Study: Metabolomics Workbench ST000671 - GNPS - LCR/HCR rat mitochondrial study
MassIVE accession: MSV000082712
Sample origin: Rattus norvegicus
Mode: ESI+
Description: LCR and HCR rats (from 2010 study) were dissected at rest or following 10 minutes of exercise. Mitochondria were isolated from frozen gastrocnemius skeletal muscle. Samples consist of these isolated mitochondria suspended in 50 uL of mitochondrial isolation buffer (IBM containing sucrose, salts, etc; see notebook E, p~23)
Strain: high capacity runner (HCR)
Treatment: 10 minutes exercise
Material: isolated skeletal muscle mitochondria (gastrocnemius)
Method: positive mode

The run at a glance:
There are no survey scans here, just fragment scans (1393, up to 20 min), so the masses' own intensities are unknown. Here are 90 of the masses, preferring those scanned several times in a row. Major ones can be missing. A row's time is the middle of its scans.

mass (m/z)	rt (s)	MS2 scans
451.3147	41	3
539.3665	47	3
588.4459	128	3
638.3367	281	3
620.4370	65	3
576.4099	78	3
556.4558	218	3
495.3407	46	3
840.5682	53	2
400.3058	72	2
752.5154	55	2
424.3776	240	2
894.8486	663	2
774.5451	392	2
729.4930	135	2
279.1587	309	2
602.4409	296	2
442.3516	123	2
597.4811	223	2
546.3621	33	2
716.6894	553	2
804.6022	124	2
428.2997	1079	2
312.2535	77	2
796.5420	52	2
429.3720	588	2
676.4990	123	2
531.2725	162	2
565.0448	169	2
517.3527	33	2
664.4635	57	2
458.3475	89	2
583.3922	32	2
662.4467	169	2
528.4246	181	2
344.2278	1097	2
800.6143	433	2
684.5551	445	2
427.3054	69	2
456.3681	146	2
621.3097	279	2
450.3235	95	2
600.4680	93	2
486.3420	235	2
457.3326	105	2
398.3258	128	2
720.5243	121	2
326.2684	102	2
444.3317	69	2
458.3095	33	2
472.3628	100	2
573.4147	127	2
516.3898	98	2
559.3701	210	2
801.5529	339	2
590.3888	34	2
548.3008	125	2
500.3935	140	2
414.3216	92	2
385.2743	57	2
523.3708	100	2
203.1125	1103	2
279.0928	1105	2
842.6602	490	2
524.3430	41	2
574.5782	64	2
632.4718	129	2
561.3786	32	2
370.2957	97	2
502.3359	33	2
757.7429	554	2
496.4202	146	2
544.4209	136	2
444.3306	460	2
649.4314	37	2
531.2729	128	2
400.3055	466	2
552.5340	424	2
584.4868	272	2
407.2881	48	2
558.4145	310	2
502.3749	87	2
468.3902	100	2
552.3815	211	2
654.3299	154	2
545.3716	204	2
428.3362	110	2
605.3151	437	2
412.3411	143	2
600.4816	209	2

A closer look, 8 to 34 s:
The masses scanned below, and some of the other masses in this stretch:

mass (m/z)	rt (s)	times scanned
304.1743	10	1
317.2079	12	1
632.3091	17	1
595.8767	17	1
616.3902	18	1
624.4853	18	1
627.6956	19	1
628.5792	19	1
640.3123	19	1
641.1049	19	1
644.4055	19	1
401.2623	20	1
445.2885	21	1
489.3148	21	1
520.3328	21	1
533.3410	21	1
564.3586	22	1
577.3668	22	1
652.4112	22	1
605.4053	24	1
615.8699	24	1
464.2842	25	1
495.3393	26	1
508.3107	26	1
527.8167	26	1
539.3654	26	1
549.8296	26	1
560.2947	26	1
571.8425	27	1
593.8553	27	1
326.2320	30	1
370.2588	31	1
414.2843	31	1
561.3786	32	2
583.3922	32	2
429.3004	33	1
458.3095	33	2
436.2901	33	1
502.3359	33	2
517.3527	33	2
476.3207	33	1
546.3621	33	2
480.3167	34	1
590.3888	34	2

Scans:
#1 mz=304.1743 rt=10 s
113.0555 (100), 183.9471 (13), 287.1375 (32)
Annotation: Ion formula probably C14H26NO6+.

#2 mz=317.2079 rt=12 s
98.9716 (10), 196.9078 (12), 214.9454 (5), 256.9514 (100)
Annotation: Ion formula probably C18H30NaO3+. Another ion of the same compound would help confirm this. Much of the strong signal is not assigned to this ion.

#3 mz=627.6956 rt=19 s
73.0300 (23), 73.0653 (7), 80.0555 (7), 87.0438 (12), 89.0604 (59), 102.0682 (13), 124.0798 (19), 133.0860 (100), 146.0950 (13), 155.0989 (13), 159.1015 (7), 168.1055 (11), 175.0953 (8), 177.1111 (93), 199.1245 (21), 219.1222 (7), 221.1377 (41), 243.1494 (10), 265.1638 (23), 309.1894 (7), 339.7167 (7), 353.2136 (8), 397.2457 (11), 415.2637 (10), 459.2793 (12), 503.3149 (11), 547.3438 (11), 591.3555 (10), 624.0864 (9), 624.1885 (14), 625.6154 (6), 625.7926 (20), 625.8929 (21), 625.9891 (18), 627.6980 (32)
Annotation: By mass alone: 89.0604 C4H9O2+, 87.0438 C4H7O2+, 73.0653 C4H9O+. Often a marker: 89.0604 (polyethylene glycol unit); isomers are possible.

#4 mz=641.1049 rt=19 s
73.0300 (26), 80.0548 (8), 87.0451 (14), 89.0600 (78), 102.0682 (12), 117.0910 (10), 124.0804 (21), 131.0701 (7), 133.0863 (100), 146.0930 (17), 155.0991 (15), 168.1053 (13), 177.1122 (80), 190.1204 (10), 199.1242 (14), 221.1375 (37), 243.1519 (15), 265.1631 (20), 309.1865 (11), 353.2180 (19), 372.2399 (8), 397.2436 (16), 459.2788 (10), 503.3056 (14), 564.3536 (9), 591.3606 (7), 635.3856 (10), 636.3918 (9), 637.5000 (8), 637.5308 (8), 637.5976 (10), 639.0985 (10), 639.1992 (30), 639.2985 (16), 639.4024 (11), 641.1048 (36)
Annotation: By mass alone: 89.0600 C4H9O2+, 87.0451 C4H7O2+. Often a marker: 89.0600 (polyethylene glycol unit); isomers are possible.

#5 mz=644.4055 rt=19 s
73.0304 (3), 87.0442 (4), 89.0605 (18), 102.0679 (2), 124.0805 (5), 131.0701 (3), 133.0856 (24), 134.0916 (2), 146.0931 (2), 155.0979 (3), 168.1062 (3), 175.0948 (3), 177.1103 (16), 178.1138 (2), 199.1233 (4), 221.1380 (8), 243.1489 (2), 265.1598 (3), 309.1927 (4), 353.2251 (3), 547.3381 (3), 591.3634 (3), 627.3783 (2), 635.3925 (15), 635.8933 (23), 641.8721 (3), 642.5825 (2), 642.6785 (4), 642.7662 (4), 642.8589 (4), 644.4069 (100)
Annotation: Precursor loses NH3 to 627.3783. By mass alone: 89.0605 C4H9O2+, 87.0442 C4H7O2+. Often a marker: 89.0605 (polyethylene glycol unit); isomers are possible.

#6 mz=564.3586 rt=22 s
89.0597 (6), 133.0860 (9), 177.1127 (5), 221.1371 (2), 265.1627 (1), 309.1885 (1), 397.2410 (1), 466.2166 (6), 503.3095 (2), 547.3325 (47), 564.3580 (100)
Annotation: [M+NH4]+ of C24H50O13, probably dodecaethylene glycol, OCCOCCOCCOCCOCCOCCOCCOCCOCCOCCOCCOCCO. Class: Organooxygen compounds.
Fragment ions: 89.0597 C4H9O2+ (*CCOCCO); 133.0860 C6H13O3+ (*CCOCCOCCO); 177.1127 C8H17O4+ (*CCOCCOCCOCCO); 503.3095 C22H47O12+ (*OCCOCCOCCOCCOCCOCCOCCOCCOCCOCCOCCO); 547.3325 C24H51O13+ loss of NH3; 564.3580 precursor
Structure candidates for C24H50O13 [M+NH4]+, most likely first: dodecaethylene glycol, OCCOCCOCCOCCOCCOCCOCCOCCOCCOCCOCCOCCO (0.79); other (0.21)

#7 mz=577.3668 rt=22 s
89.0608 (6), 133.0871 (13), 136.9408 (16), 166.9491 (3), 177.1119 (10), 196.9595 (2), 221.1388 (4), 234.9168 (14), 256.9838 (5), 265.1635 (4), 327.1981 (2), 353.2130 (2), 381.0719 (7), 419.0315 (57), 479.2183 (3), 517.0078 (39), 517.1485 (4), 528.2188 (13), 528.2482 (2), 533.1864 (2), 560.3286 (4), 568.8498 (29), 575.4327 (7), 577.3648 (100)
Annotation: By mass alone: 133.0871 C6H13O3+, 89.0608 C4H9O2+. Often a marker: 133.0871 (polyethylene glycol unit); isomers are possible.

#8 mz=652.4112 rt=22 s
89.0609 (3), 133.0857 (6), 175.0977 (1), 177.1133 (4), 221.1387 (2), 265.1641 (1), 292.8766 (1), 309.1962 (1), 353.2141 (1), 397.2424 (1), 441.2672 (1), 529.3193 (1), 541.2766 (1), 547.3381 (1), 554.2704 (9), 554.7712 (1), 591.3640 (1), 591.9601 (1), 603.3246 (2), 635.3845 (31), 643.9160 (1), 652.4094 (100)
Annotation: Tentatively HO-PEG14-OH, OCCOCCOCCOCCOCCOCCOCCOCCOCCOCCOCCOCCOCCOCCO (C28H58O15, [M+NH4]+). Class: Organooxygen compounds.
Fragment ions: 89.0609 C4H9O2+; 133.0857 C6H13O3+; 177.1133 C8H17O4+; 221.1387 C10H21O5+; 635.3845 C28H59O15+ loss of NH3; 652.4094 precursor
Structure candidates for C28H58O15 [M+NH4]+, most likely first: HO-PEG14-OH, OCCOCCOCCOCCOCCOCCOCCOCCOCCOCCOCCOCCOCCOCCO (0.62); other (0.38)

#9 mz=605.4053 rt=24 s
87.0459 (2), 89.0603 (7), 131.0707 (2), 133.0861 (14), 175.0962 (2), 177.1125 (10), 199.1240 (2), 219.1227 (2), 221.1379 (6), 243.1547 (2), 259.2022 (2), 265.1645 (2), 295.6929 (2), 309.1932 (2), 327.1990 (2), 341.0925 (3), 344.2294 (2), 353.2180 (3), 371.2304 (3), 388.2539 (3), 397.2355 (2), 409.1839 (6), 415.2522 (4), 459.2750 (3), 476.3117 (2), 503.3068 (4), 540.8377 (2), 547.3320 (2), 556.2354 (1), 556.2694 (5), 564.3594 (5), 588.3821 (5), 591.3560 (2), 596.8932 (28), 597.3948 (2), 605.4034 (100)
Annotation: Precursor loses NH3 to 588.3821. By mass alone: 89.0603 C4H9O2+. Often a marker: 89.0603 (polyethylene glycol unit); isomers are possible.

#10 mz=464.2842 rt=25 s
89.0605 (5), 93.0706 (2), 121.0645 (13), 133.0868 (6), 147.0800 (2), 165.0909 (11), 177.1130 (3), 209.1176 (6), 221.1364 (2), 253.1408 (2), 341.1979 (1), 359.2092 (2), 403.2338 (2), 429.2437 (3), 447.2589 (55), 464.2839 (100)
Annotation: [M+NH4]+ of C22H38O9, probably OCCOCCOCCOCCOCCOCCOCCOCCOc1ccccc1.
Fragment ions: 89.0605 C4H9O2+ (*CCOCCO); 121.0645 C8H9O+ (*CCOc1ccccc1); 133.0868 C6H13O3+ (*CCOCCOCCO); 165.0909 C10H13O2+ (*CCOCCOc1ccccc1); 177.1130 C8H17O4+ (*CCOCCOCCOCCO); 209.1176 C12H17O3+ (*CCOCCOCCOc1ccccc1); 447.2589 C22H39O9+ loss of NH3; 464.2839 precursor
Structure candidates for C22H38O9 [M+NH4]+, most likely first: OCCOCCOCCOCCOCCOCCOCCOCCOc1ccccc1 (0.73); other (0.27)

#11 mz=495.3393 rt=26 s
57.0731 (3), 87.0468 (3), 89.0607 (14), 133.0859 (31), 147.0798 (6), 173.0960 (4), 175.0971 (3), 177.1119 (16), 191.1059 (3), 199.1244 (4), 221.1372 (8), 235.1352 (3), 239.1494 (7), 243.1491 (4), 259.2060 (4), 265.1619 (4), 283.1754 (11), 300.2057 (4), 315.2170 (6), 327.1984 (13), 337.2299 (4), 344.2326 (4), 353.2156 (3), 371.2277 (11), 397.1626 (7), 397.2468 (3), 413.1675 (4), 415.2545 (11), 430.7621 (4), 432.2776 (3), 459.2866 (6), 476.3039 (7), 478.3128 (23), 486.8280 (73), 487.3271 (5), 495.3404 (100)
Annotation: Precursor loses NH3 to 478.3128. By mass alone: 89.0607 C4H9O2+. Often a marker: 89.0607 (polyethylene glycol unit); isomers are possible.

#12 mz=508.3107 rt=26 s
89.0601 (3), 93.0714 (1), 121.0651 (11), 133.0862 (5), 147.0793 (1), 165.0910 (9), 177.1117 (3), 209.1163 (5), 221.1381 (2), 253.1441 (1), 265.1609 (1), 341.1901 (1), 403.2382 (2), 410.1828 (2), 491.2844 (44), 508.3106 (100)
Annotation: Tentatively OCCOCCOCCOCCOCCOCCOCCOCCOCCOc1ccccc1 (C24H42O10, [M+NH4]+).
Fragment ions: 89.0601 C4H9O2+; 121.0651 C8H9O+; 133.0862 C6H13O3+; 165.0910 C10H13O2+; 177.1117 C8H17O4+; 209.1163 C12H17O3+; 491.2844 C24H43O10+ loss of NH3; 508.3106 precursor
Structure candidates for C24H42O10 [M+NH4]+, most likely first: OCCOCCOCCOCCOCCOCCOCCOCCOCCOc1ccccc1 (0.69); other (0.31)

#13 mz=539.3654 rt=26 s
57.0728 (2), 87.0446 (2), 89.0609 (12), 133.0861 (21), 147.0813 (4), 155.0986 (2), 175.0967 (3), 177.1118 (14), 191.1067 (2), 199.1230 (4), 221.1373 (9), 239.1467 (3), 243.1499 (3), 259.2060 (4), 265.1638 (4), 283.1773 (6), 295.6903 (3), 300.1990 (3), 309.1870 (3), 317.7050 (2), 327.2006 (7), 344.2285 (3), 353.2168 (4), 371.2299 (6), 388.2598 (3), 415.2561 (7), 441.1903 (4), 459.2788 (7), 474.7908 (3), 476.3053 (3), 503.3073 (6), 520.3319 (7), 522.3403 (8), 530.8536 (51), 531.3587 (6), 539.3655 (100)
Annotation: Precursor loses NH3 to 522.3403. By mass alone: 89.0609 C4H9O2+. Often a marker: 89.0609 (polyethylene glycol unit); isomers are possible.

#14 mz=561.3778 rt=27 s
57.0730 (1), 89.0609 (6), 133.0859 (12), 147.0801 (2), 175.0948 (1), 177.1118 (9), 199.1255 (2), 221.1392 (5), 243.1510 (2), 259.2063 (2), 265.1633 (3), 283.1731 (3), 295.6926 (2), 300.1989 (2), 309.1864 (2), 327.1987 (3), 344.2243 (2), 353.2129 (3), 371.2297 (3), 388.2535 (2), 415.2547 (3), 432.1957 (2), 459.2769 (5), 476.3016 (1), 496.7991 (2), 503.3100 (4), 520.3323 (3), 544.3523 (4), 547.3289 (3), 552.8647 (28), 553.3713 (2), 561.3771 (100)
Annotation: Precursor loses NH3 to 544.3523. By mass alone: 89.0609 C4H9O2+. Often a marker: 89.0609 (polyethylene glycol unit); isomers are possible.

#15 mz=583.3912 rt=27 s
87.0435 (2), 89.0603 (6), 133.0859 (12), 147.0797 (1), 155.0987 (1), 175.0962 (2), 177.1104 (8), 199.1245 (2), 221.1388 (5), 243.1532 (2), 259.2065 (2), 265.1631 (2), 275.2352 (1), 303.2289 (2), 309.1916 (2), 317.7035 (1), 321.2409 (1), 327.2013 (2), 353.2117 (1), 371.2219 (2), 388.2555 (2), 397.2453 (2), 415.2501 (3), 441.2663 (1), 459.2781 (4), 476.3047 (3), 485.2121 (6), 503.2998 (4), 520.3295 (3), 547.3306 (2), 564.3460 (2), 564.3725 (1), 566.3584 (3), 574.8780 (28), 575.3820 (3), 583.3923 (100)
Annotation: By mass alone: 89.0603 C4H9O2+, 87.0435 C4H7O2+. Often a marker: 89.0603 (polyethylene glycol unit); isomers are possible.

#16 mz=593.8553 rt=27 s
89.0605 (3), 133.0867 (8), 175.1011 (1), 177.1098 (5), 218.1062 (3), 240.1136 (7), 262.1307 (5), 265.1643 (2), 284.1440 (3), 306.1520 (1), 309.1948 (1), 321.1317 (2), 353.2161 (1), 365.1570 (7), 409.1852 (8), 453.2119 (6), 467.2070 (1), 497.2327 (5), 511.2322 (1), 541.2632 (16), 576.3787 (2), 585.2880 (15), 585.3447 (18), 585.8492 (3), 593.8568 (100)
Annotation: By mass alone: 133.0867 C6H13O3+, 89.0605 C4H9O2+. Often a marker: 133.0867 (polyethylene glycol unit), 89.0605 (polyethylene glycol unit); isomers are possible.

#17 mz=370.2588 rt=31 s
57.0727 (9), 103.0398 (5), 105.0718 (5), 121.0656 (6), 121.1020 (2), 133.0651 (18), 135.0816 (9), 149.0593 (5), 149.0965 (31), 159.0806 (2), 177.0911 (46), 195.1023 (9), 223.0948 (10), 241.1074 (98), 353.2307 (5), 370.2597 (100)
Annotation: Likely formula C20H32O5 ([M+NH4]+, ion C20H36NO5+).
Fragment ions: 103.0398 C4H7O3+; 121.0656 C8H9O+; 133.0651 C9H9O+; 135.0816 C9H11O+; 149.0593 C9H9O2+; 149.0965 C10H13O+; 177.0911 C11H13O2+; 195.1023 C11H15O3+; 241.1074 C12H17O5+; 353.2307 C20H33O5+ loss of NH3; 370.2597 precursor
Structure candidates for C20H32O5 [M+NH4]+, most likely first: CC(C)(C)CC(C)(C)c1ccc(OCCOCCOCC(=O)O)cc1 (in silico) (0.13); CCCCCC(C)(C)c1ccc(OCCOCCOCC(=O)O)cc1 (0.10); 2-[2-[2-(4-octylphenoxy)ethoxy]ethoxy]acetic acid, CCCCCCCCc1ccc(OCCOCCOCC(=O)O)cc1 (0.03); other (0.74)

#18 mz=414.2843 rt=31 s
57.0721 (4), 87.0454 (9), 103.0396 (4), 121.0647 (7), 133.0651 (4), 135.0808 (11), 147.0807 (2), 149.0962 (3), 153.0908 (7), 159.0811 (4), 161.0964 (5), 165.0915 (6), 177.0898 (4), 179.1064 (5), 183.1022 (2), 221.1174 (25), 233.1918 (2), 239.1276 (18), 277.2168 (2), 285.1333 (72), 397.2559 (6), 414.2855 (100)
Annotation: Likely formula C22H36O6 ([M+NH4]+, ion C22H40NO6+).
Fragment ions: 103.0396 C4H7O3+; 121.0647 C8H9O+; 133.0651 C9H9O+; 135.0808 C9H11O+; 153.0908 C9H13O2+; 159.0811 C11H11O+; 161.0964 C11H13O+; 165.0915 C10H13O2+; 179.1064 C11H15O2+; 221.1174 C13H17O3+; 239.1276 C13H19O4+; 285.1333 C14H21O6+; 414.2855 precursor
Structure candidates for C22H36O6 [M+NH4]+, most likely first: CC(C)(C)CC(C)(C)c1ccc(OCCOCCOCCOCC(=O)O)cc1 (in silico) (0.11); 2-[2-[2-[2-(4-octylphenoxy)ethoxy]ethoxy]ethoxy]acetic acid, CCCCCCCCc1ccc(OCCOCCOCCOCC(=O)O)cc1 (0.08); CCCCCC(C)(C)c1ccc(OCCOCCOCCOCC(=O)O)cc1 (0.05); other (0.76)

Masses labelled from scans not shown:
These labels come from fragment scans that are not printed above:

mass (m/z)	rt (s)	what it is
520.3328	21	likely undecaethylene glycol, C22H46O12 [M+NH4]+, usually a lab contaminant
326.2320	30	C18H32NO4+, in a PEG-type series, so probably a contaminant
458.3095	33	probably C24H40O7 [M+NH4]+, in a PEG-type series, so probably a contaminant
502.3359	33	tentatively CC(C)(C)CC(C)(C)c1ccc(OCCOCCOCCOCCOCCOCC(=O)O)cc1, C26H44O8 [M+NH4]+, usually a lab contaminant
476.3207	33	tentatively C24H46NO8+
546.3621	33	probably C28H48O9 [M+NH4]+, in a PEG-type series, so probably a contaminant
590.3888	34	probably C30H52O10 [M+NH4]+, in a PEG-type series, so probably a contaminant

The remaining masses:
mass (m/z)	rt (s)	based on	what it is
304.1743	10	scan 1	tentatively C14H26NO6+
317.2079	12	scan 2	tentatively C18H30NaO3+ (the spectrum may be mixed)
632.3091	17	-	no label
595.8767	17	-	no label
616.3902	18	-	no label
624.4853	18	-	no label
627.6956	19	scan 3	no label
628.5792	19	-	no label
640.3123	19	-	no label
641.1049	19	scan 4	no label
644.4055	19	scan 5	no label
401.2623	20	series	likely a PEG-type polymer or detergent, in a series 44.026 Da apart in neutral mass
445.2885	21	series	likely a PEG-type polymer or detergent, in a series 44.026 Da apart in neutral mass
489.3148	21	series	likely a PEG-type polymer or detergent, in a series 44.026 Da apart in neutral mass
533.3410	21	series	likely a PEG-type polymer or detergent, in a series 44.026 Da apart in neutral mass
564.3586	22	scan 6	likely dodecaethylene glycol, C24H50O13 [M+NH4]+, usually a lab contaminant
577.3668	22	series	likely a PEG-type polymer or detergent, in a series 44.026 Da apart in neutral mass
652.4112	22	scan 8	tentatively HO-PEG14-OH, C28H58O15 [M+NH4]+, usually a lab contaminant
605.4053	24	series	likely a PEG-type polymer or detergent, in a series 44.026 Da apart in neutral mass
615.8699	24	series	likely a PEG-type polymer or detergent, in a series 44.026 Da apart in neutral mass
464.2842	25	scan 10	likely OCCOCCOCCOCCOCCOCCOCCOCCOc1ccccc1, C22H38O9 [M+NH4]+, usually a lab contaminant
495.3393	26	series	likely a PEG-type polymer or detergent, in a series 44.026 Da apart in neutral mass
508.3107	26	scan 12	tentatively OCCOCCOCCOCCOCCOCCOCCOCCOCCOc1ccccc1, C24H42O10 [M+NH4]+, usually a lab contaminant
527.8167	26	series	likely a PEG-type polymer or detergent, in a series 44.026 Da apart in neutral mass
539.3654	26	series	likely a PEG-type polymer or detergent, in a series 44.026 Da apart in neutral mass
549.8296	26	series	likely a PEG-type polymer or detergent, in a series 44.026 Da apart in neutral mass
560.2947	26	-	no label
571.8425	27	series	likely a PEG-type polymer or detergent, in a series 44.026 Da apart in neutral mass
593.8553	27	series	likely a PEG-type polymer or detergent, in a series 44.026 Da apart in neutral mass
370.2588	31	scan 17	probably C20H32O5 [M+NH4]+, in a PEG-type series, so probably a contaminant
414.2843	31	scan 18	probably C22H36O6 [M+NH4]+, in a PEG-type series, so probably a contaminant
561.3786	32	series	likely a PEG-type polymer or detergent, in a series 44.026 Da apart in neutral mass
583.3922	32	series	likely a PEG-type polymer or detergent, in a series 44.026 Da apart in neutral mass
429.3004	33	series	likely a PEG-type polymer or detergent, in a series 44.026 Da apart in neutral mass
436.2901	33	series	likely a PEG-type polymer or detergent, in a series 44.026 Da apart in neutral mass
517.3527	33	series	likely a PEG-type polymer or detergent, in a series 44.026 Da apart in neutral mass
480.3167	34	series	likely a PEG-type polymer or detergent, in a series 44.026 Da apart in neutral mass